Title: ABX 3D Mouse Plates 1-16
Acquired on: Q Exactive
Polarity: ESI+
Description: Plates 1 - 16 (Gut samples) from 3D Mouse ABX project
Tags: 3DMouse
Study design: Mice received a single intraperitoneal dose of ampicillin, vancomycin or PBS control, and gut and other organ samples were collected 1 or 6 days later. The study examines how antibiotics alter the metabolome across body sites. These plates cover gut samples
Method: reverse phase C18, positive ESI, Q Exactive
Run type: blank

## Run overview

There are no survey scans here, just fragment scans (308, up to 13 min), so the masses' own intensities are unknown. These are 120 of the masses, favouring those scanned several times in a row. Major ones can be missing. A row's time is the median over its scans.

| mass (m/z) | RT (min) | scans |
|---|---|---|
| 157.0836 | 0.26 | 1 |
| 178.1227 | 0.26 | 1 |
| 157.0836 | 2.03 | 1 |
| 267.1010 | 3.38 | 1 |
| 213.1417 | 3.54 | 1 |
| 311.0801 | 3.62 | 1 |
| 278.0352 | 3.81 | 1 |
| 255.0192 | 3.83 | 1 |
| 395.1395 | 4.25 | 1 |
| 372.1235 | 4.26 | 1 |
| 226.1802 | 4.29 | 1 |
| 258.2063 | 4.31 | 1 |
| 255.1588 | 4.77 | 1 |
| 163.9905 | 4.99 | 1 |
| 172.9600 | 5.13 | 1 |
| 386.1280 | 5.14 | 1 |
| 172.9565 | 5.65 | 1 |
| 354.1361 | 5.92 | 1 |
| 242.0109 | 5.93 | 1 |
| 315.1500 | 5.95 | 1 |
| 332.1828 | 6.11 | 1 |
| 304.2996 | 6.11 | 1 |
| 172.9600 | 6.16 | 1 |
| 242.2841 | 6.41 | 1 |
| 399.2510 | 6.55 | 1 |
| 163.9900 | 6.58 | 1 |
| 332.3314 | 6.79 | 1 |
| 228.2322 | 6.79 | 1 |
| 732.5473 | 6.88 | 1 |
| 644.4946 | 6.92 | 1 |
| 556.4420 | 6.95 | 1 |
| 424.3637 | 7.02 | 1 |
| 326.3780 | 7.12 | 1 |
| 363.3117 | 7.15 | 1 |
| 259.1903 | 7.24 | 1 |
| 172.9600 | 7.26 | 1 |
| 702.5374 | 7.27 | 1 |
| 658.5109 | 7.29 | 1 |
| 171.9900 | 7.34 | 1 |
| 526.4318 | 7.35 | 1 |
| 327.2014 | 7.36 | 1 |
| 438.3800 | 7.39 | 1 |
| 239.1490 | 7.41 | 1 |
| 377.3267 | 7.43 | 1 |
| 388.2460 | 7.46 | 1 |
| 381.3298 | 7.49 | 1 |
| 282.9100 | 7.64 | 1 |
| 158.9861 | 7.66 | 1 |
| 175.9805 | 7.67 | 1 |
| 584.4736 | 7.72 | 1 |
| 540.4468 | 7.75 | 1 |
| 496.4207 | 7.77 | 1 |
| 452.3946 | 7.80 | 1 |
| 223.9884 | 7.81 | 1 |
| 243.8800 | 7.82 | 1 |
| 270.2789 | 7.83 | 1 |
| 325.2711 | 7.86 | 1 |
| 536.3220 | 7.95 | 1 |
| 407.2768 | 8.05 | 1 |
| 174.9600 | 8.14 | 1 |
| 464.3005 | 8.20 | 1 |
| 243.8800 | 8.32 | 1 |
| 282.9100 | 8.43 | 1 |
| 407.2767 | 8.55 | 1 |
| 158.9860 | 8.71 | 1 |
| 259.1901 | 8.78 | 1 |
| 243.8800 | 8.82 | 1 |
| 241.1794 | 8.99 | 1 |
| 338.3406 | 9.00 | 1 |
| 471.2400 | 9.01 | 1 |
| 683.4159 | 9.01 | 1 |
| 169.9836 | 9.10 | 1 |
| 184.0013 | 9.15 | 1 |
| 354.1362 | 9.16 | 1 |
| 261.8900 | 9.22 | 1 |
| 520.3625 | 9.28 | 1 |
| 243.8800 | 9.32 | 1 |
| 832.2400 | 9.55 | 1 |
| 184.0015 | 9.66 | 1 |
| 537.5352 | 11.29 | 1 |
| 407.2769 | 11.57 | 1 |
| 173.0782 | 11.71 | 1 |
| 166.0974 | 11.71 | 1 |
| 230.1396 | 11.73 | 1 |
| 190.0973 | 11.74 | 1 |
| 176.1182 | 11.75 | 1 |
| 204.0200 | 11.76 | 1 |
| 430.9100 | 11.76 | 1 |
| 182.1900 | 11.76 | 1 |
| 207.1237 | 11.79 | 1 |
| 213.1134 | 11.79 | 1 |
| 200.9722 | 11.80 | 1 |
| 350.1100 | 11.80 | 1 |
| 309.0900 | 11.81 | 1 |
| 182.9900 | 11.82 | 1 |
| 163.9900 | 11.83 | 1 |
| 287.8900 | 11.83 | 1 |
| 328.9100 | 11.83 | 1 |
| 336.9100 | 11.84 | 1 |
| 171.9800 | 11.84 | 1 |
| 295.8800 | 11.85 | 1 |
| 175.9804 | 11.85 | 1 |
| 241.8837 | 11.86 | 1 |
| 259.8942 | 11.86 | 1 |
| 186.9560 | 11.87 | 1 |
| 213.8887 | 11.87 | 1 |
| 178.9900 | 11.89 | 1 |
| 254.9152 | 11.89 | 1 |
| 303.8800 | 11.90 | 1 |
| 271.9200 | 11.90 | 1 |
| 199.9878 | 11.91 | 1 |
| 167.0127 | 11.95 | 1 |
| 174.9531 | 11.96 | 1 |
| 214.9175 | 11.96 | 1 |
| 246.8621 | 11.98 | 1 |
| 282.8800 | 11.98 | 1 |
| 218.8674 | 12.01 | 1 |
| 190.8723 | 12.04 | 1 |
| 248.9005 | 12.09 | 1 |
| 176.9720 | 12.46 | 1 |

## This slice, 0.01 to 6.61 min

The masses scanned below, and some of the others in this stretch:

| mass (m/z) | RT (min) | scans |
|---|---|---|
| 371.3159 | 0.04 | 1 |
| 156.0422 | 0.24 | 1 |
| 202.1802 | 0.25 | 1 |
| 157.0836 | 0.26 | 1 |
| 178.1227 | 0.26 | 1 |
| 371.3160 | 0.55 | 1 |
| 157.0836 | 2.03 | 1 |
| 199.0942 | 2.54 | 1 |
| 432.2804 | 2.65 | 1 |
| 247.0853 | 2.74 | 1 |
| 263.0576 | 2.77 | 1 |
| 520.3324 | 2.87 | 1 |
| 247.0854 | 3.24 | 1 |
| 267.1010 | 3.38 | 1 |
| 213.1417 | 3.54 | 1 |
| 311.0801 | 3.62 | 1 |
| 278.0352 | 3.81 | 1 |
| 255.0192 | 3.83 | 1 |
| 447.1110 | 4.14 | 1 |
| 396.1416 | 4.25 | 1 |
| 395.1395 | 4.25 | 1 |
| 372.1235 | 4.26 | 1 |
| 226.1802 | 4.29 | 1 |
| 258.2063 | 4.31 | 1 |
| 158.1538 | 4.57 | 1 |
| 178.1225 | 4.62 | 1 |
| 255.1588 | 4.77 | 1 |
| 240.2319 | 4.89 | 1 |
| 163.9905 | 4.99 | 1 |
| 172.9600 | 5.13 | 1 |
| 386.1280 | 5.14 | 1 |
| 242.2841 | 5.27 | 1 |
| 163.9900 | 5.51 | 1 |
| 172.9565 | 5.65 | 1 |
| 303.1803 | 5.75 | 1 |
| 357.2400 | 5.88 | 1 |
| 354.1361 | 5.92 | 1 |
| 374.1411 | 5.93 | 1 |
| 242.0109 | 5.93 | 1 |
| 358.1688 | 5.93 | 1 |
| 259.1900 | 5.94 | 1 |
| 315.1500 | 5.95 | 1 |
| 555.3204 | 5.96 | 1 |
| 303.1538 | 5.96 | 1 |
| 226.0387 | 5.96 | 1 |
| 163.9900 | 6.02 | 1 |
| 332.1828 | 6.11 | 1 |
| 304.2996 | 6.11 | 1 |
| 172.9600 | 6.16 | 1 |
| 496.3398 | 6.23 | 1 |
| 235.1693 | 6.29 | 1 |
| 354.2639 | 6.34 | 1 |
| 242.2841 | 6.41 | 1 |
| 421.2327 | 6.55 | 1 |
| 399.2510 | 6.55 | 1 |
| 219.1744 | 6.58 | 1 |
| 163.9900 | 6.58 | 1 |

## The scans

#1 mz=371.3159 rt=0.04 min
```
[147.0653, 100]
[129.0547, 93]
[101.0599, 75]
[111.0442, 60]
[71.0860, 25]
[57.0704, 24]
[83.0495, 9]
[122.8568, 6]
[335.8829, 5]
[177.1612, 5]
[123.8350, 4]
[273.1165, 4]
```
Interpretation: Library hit: Di(2-ethylhexyl) adipate; C22H42O4; [M+H]+; CCCCC(CC)COC(=O)CCCCC(=O)OCC(CC)CCCC. Belongs to Fatty Acyls.
Fragment ions:
57.0704: C4H9+ (*CCCC)
71.0860: C5H11+
83.0495: C5H7O+
101.0599: C5H9O2+
111.0442: C6H7O2+
129.0547: C6H9O3+
147.0653: C6H11O4+

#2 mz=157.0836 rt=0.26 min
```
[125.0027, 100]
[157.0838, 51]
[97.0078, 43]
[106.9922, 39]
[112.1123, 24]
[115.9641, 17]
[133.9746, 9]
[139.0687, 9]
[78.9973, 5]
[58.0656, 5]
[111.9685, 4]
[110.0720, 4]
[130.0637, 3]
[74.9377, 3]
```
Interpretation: Tentative composition C6H14NaO3+. The call may need more than this one scan. Much of the strong signal is not assigned to this ion.

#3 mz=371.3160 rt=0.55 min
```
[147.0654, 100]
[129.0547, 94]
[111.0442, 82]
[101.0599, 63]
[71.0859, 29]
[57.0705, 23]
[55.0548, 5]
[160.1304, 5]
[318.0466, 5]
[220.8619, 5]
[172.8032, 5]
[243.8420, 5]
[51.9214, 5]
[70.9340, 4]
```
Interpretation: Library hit: Di(2-ethylhexyl) adipate; C22H42O4; [M+H]+; C(CCCC(=O)OCC(CC)CCCC)C(=O)OCC(CC)CCCC. (Fatty Acyls).
Fragment ions:
55.0548: C4H7+
57.0705: C4H9+ (*CCCC)
71.0859: C5H11+
101.0599: C5H9O2+
111.0442: C6H7O2+
129.0547: C6H9O3+
147.0654: C6H11O4+

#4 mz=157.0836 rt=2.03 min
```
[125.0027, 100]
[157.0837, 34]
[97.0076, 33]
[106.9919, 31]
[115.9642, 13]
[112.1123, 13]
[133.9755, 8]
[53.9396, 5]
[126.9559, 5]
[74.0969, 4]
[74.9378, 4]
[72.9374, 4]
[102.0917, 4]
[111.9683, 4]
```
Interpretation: Tentative composition C6H14NaO3+. The call may need more than this one scan. Much of the strong signal is not assigned to this ion.

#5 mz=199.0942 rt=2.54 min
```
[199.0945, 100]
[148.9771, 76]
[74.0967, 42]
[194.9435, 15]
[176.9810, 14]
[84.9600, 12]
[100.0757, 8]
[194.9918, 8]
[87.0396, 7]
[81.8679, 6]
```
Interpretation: Unknown.

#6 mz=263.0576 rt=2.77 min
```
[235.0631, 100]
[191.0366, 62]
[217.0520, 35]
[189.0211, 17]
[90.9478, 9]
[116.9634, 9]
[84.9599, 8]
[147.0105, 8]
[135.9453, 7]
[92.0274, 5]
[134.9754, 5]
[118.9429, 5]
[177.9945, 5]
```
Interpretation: Probably not a sample metabolite as such: iron adduct ion, FeC9H19O5+. Confidence 0.51.

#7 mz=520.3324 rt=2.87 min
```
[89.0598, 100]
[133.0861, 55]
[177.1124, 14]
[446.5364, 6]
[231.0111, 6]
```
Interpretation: Best structure, with high confidence: undecaethylene glycol, OCCOCCOCCOCCOCCOCCOCCOCCOCCOCCOCCO (C22H46O12, [M+NH4]+). Confidence 0.95. Class: Organooxygen compounds.
Chance of each structure for C22H46O12 [M+NH4]+:
undecaethylene glycol, OCCOCCOCCOCCOCCOCCOCCOCCOCCOCCOCCO (95%)
not listed (5%)
Fragment ions:
89.0598: C4H9O2+ (*CCOCCO)
133.0861: C6H13O3+ (*CCOCCOCCO)
177.1124: C8H17O4+ (*CCOCCOCCOCCO)

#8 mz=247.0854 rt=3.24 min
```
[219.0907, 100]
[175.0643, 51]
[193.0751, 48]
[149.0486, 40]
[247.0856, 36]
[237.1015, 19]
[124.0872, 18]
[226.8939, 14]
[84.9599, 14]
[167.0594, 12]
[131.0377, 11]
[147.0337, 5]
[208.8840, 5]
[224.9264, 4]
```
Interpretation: Probably not a sample metabolite as such: calcium adduct ion, CaC9H19O5+. Confidence 0.56.

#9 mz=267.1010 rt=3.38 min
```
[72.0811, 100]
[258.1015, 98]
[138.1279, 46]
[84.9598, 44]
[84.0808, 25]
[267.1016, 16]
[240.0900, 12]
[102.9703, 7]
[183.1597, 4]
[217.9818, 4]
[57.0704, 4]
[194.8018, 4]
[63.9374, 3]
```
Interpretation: Neutral losses: HCN to 240.0900.

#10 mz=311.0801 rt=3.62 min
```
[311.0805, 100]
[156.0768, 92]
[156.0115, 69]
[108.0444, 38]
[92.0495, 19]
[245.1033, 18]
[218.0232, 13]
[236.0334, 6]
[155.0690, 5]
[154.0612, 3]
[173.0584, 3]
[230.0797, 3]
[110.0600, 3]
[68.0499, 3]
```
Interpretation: [M+H]+ of Sulfadimethoxine (C12H14N4O4S); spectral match. COc1cc(NS(=O)(=O)c2ccc(N)cc2)nc(OC)n1 The isomer Sulfadoxine (COc1ncnc(NS(=O)(=O)c2ccc(N)cc2)c1OC) fits about as well. Belongs to Benzenoids > Benzene and substituted derivatives.
Fragment ions:
92.0495: C6H6N+
108.0444: C6H6NO+
110.0600: C6H8NO+
154.0612: C6H8N3O2+
156.0115: C6H6NO2S+
156.0768: C6H10N3O2+
218.0232: C6H8N3O4S+
245.1033: C12H13N4O2+
311.0805: C12H15N4O4S+ (precursor)

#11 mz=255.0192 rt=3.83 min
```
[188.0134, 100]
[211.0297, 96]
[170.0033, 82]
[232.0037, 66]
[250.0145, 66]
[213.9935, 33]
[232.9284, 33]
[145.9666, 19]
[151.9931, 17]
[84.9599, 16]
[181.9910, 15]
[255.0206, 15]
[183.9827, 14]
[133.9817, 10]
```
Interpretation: Neutral losses: CO2 to 211.0297.

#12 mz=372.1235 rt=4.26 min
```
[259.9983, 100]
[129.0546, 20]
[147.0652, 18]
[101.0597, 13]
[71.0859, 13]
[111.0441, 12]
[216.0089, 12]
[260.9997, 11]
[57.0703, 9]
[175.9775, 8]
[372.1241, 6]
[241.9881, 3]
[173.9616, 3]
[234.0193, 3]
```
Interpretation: No annotation.

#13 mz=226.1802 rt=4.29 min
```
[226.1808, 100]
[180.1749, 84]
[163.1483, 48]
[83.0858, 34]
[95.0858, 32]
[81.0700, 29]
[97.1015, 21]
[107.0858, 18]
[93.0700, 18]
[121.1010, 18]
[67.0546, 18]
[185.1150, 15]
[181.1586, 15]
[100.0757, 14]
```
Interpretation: Ion formula C13H24NO2+; adduct and structure open. Confidence 1.00.
Chance of each structure:
13-amino-13-oxotridecanoic acid, NC(=O)CCCCCCCCCCCC(=O)O as [M+H-H2O]+ (in silico) (9%)
azacyclotetradecane-2,14-dione, O=C1CCCCCCCCCCCC(=O)N1 as [M+H]+ (3%)
12-(methylamino)-12-oxododecanoic acid, CNC(=O)CCCCCCCCCCC(=O)O as [M+H-H2O]+ (3%)
not listed (85%)
Fragment ions:
67.0546: C5H7+
81.0700: C6H9+
83.0858: C6H11+
93.0700: C7H9+
95.0858: C7H11+
97.1015: C7H13+
100.0757: C5H10NO+
107.0858: C8H11+
121.1010: C9H13+
163.1483: C12H19+
180.1749: C12H22N+
181.1586: C12H21O+
226.1808: C13H24NO2+ (precursor)

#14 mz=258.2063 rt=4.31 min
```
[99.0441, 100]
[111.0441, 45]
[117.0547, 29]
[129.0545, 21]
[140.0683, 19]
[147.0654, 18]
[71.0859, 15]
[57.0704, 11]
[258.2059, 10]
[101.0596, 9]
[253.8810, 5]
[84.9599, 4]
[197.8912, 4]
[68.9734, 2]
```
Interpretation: Tentative composition C14H28NO3+. Confidence 0.80.
Fragment ions:
57.0704: C4H9+
71.0859: C5H11+
99.0441: C5H7O2+
101.0596: C5H9O2+
111.0441: C6H7O2+
117.0547: C5H9O3+
129.0545: C6H9O3+
258.2059: C14H28NO3+ (precursor)

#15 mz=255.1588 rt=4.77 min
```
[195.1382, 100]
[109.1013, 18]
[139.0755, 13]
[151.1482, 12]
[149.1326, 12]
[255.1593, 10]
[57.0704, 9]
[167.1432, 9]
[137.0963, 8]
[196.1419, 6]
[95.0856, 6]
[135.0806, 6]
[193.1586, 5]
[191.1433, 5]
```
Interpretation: Ion formula C14H23O4+; adduct and structure open. Confidence 0.99.
Fragment ions:
57.0704: C4H9+
95.0856: C7H11+
109.1013: C8H13+
135.0806: C9H11O+
137.0963: C9H13O+
139.0755: C8H11O2+
149.1326: C11H17+
151.1482: C11H19+
167.1432: C11H19O+
191.1433: C13H19O+
193.1586: C13H21O+
195.1382: C12H19O2+
255.1593: C14H23O4+ (precursor)

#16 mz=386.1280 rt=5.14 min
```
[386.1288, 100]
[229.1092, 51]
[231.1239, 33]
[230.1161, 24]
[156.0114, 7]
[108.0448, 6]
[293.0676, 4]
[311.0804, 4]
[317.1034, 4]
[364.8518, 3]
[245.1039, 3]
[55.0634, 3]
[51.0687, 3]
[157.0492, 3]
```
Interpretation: Likely formula C18H19N5O3S ([M+H]+, ion C18H20N5O3S+). Confidence 0.98. Class: Benzene and substituted derivatives.
Chance of each structure for C18H19N5O3S [M+H]+:
Nc1ccc(S(=O)(=O)Nc2nc3ccccc3nc2N2CCOCC2)cc1 (11%)
not listed (89%)
Fragment ions:
108.0448: C6H6NO+
156.0114: C6H6NO2S+
229.1092: C12H13N4O+
230.1161: C12H14N4O+•
231.1239: C12H15N4O+
245.1039: C12H13N4O2+
293.0676: C15H9N4O3+
317.1034: C18H13N4O2+
386.1288: C18H20N5O3S+ (precursor)

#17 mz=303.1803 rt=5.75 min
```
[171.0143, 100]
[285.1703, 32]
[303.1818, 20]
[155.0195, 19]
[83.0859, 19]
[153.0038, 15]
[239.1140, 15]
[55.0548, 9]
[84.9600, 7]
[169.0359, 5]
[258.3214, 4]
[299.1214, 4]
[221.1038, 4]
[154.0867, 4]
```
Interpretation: Neutral losses: H2O to 285.1703.

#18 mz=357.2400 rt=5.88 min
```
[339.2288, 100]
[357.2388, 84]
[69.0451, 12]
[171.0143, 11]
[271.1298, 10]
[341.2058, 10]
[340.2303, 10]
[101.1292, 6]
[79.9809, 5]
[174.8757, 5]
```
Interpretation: Ion formula C21H34NaO3+; adduct and structure open. Another ion of the same compound would help confirm this. Confidence 0.96.
Fragment ions:
271.1298: C15H20NaO3+
339.2288: C21H32NaO2+
357.2388: C21H34NaO3+ (precursor)

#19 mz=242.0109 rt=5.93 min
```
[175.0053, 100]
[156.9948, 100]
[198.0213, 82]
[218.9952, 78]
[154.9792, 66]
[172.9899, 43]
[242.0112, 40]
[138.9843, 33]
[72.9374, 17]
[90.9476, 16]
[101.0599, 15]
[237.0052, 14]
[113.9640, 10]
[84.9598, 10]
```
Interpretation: Probably not a sample metabolite as such: iron adduct ion, FeC8H12NO4+. Confidence 0.91.

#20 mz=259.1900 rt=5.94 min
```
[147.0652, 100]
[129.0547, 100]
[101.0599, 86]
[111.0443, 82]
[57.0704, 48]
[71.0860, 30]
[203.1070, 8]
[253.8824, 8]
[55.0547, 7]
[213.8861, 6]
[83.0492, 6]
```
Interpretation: Likely Mono(2-ethylhexyl) adipate, CCCCC(CC)COC(=O)CCCCC(=O)O or a close isomer (C14H26O4, [M+H]+). Confidence 0.83. Class: Fatty Acyls.
Chance of each structure for C14H26O4 [M+H]+:
Mono(2-ethylhexyl) adipate, CCCCC(CC)COC(=O)CCCCC(=O)O (40%)
Diisobutyl adipate, CC(C)COC(=O)CCCCC(=O)OCC(C)C (4%)
not listed (56%)
Fragment ions:
55.0547: C4H7+
57.0704: C4H9+
71.0860: C5H11+
83.0492: C5H7O+
101.0599: C5H9O2+
111.0443: C6H7O2+
129.0547: C6H9O3+
147.0652: C6H11O4+

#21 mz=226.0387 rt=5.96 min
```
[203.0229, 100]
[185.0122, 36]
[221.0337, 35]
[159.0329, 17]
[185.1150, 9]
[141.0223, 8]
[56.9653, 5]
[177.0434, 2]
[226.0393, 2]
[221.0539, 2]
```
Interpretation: Probably not a sample metabolite as such: calcium adduct ion, CaC8H12NO4+. Confidence 0.88.

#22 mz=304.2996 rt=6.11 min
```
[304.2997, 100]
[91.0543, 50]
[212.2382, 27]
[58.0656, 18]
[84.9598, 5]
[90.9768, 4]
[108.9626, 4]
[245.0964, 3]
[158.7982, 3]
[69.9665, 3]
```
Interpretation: [M]+ of C21H38N: Benzododecinium, CCCCCCCCCCCC[N+](C)(C)Cc1ccccc1, or an isomer much like it. Confidence 0.95. Class: Benzene and substituted derivatives.
Fragment ions:
58.0656: C3H8N+
91.0543: C7H7+
212.2382: C14H30N+
304.2997: C21H38N+ (precursor)

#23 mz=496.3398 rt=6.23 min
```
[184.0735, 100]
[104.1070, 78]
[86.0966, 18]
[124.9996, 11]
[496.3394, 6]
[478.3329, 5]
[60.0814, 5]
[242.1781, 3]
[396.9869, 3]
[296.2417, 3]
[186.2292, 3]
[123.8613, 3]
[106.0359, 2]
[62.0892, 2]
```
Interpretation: Level 3: LPC 16:0 | C24H50NO7P | [M+H]+.
Fragment ions:
60.0814: C3H10N+
86.0966: C5H12N+
104.1070: C5H14NO+
124.9996: C2H6O4P+
184.0735: C5H15NO4P+
496.3394: C24H51NO7P+ (precursor)

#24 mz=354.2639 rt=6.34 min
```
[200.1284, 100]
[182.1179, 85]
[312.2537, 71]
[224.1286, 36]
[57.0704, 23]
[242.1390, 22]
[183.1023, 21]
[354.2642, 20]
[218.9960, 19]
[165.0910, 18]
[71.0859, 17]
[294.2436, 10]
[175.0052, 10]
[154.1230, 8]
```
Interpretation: Ion formula C20H36NO4+; adduct and structure open. Confidence 1.00.
Fragment ions:
57.0704: C4H9+
71.0859: C5H11+
154.1230: C9H16NO+
165.0910: C10H13O2+
182.1179: C10H16NO2+
183.1023: C10H15O3+
200.1284: C10H18NO3+
224.1286: C12H18NO3+
242.1390: C12H20NO4+
294.2436: C18H32NO2+
312.2537: C18H34NO3+
354.2642: C20H36NO4+ (precursor)

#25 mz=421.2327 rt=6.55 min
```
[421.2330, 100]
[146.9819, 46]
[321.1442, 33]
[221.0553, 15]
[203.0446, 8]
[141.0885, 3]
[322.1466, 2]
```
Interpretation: Likely formula C18H39O7P ([M+Na]+, ion C18H39NaO7P+). Confidence 1.00. Class: Organic phosphoric acids and derivatives.
Chance of each structure for C18H39O7P [M+Na]+:
Tri(butoxyethyl)phosphate, CCCCOCCOP(=O)(OCCOCCCC)OCCOCCCC (17%)
not listed (83%)
Fragment ions:
141.0885: C6H14NaO2+
146.9819: C2H5NaO4P+
203.0446: C6H13NaO4P+
221.0553: C6H15NaO5P+
321.1442: C12H27NaO6P+
421.2330: C18H39NaO7P+ (precursor)

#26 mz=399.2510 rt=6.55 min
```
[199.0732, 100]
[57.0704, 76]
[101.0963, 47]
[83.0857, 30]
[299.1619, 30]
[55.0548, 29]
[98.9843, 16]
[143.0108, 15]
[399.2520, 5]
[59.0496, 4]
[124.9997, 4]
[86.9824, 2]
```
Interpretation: Elutes with scan 25, and the two masses fit one molecule, C18H39O7P, as [M+Na]+ there and [M+H]+ here. Best structure, with high confidence: Tri(butoxyethyl)phosphate, CCCCOCCOP(=O)(OCCOCCCC)OCCOCCCC (C18H39O7P, [M+H]+). Confidence 0.97. Class: Organic phosphoric acids and derivatives.
Chance of each structure for C18H39O7P [M+H]+:
Tri(butoxyethyl)phosphate, CCCCOCCOP(=O)(OCCOCCCC)OCCOCCCC (97%)
not listed (3%)
Fragment ions:
55.0548: C4H7+
57.0704: C4H9+ (*CCCC)
59.0496: C3H7O+
83.0857: C6H11+
98.9843: H4O4P+
101.0963: C6H13O+ (*CCOCCCC)
124.9997: C2H6O4P+
143.0108: C2H8O5P+
199.0732: C6H16O5P+
299.1619: C12H28O6P+ (*OP(=O)(OCCOCCCC)OCCOCCCC)
399.2520: C18H40O7P+ (precursor)

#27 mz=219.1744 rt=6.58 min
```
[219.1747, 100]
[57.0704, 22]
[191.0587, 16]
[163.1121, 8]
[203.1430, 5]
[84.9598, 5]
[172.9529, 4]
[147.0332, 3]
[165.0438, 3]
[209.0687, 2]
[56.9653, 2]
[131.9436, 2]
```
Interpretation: Ion formula C15H23O+; adduct and structure open. A better scan would help confirm this.

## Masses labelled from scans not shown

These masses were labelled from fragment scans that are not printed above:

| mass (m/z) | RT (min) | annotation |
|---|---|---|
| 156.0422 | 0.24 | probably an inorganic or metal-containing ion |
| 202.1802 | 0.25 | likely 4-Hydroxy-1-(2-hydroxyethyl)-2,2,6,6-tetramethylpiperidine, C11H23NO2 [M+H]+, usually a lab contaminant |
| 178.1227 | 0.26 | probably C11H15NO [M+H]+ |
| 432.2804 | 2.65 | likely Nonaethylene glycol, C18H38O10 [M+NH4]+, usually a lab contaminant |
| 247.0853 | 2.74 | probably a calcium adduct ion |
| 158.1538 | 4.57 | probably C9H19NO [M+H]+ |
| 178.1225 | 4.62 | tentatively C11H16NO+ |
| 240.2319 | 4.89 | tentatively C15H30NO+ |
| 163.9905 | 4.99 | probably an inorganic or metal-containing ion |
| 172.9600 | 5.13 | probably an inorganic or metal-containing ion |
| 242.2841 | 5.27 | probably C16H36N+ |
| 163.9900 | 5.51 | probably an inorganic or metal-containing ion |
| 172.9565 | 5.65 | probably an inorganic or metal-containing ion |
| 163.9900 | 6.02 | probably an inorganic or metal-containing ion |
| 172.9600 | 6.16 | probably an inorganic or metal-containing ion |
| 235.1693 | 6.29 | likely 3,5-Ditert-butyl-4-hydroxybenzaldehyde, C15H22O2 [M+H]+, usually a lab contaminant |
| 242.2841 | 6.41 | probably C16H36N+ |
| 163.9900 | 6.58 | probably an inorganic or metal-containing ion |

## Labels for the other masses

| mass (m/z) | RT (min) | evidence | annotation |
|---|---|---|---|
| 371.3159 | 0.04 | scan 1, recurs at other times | putatively Di(2-ethylhexyl) adipate, C22H42O4 [M+H]+, usually a lab contaminant (perhaps background, or a peak's tail) |
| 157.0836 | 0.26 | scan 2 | tentatively C6H14NaO3+ (the spectrum may be mixed) |
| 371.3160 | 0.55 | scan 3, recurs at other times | putatively Di(2-ethylhexyl) adipate, C22H42O4 [M+H]+, usually a lab contaminant (perhaps background, or a peak's tail) |
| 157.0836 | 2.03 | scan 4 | tentatively C6H14NaO3+ (the spectrum may be mixed) |
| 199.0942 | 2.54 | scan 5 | unknown |
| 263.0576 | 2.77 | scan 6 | probably an iron adduct ion |
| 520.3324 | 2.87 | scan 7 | undecaethylene glycol, C22H46O12 [M+NH4]+, usually a lab contaminant |
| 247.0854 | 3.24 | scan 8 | probably a calcium adduct ion |
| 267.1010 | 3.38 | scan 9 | unknown |
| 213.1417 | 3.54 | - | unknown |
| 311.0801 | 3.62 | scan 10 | putatively Sulfadimethoxine or an isomer, C12H14N4O4S [M+H]+, often an added standard |
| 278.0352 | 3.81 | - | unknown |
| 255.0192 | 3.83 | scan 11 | unknown |
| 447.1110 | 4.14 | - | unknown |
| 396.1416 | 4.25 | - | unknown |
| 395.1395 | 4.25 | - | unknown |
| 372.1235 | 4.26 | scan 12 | unknown |
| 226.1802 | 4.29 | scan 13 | C13H24NO2+ |
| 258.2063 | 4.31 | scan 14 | tentatively C14H28NO3+ |
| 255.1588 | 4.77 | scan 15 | C14H23O4+ |
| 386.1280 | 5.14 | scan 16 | probably C18H19N5O3S [M+H]+ |
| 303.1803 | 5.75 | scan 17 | unknown |
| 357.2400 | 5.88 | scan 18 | probably C21H34NaO3+ |
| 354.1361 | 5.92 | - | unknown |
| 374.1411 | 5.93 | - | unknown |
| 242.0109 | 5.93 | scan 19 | probably an iron adduct ion |
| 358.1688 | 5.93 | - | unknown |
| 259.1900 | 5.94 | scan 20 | likely Mono(2-ethylhexyl) adipate or an isomer, C14H26O4 [M+H]+, usually a lab contaminant |
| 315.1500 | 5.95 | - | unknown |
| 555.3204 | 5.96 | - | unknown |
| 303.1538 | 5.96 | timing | probably [M+2Na-H]+ of the molecule that gives 259.1900 (likely Mono(2-ethylhexyl) adipate or an isomer), usually a lab contaminant |
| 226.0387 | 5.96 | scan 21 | probably a calcium adduct ion |
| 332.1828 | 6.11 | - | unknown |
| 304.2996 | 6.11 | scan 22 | Benzododecinium or an isomer, C21H38N [M]+, usually a lab contaminant |
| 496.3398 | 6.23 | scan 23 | LPC 16:0, C24H50NO7P [M+H]+ |
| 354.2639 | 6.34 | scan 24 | C20H36NO4+ |
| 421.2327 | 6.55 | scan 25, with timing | probably [M+Na]+ of the molecule that gives 399.2510 (Tri(butoxyethyl)phosphate), usually a lab contaminant |
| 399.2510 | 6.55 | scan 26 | Tri(butoxyethyl)phosphate, C18H39O7P [M+H]+, usually a lab contaminant |
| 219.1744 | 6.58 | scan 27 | probably C15H23O+ |

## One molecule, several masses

- At 5.94 min, 2 masses probably come from one molecule, likely Mono(2-ethylhexyl) adipate or an isomer (C14H26O4), usually a lab contaminant: 259.1900 [M+H]+ and 303.1538 [M+2Na-H]+.
- At 6.55 min, 2 masses probably come from one molecule, Tri(butoxyethyl)phosphate (C18H39O7P), usually a lab contaminant: 399.2510 [M+H]+ and 421.2327 [M+Na]+.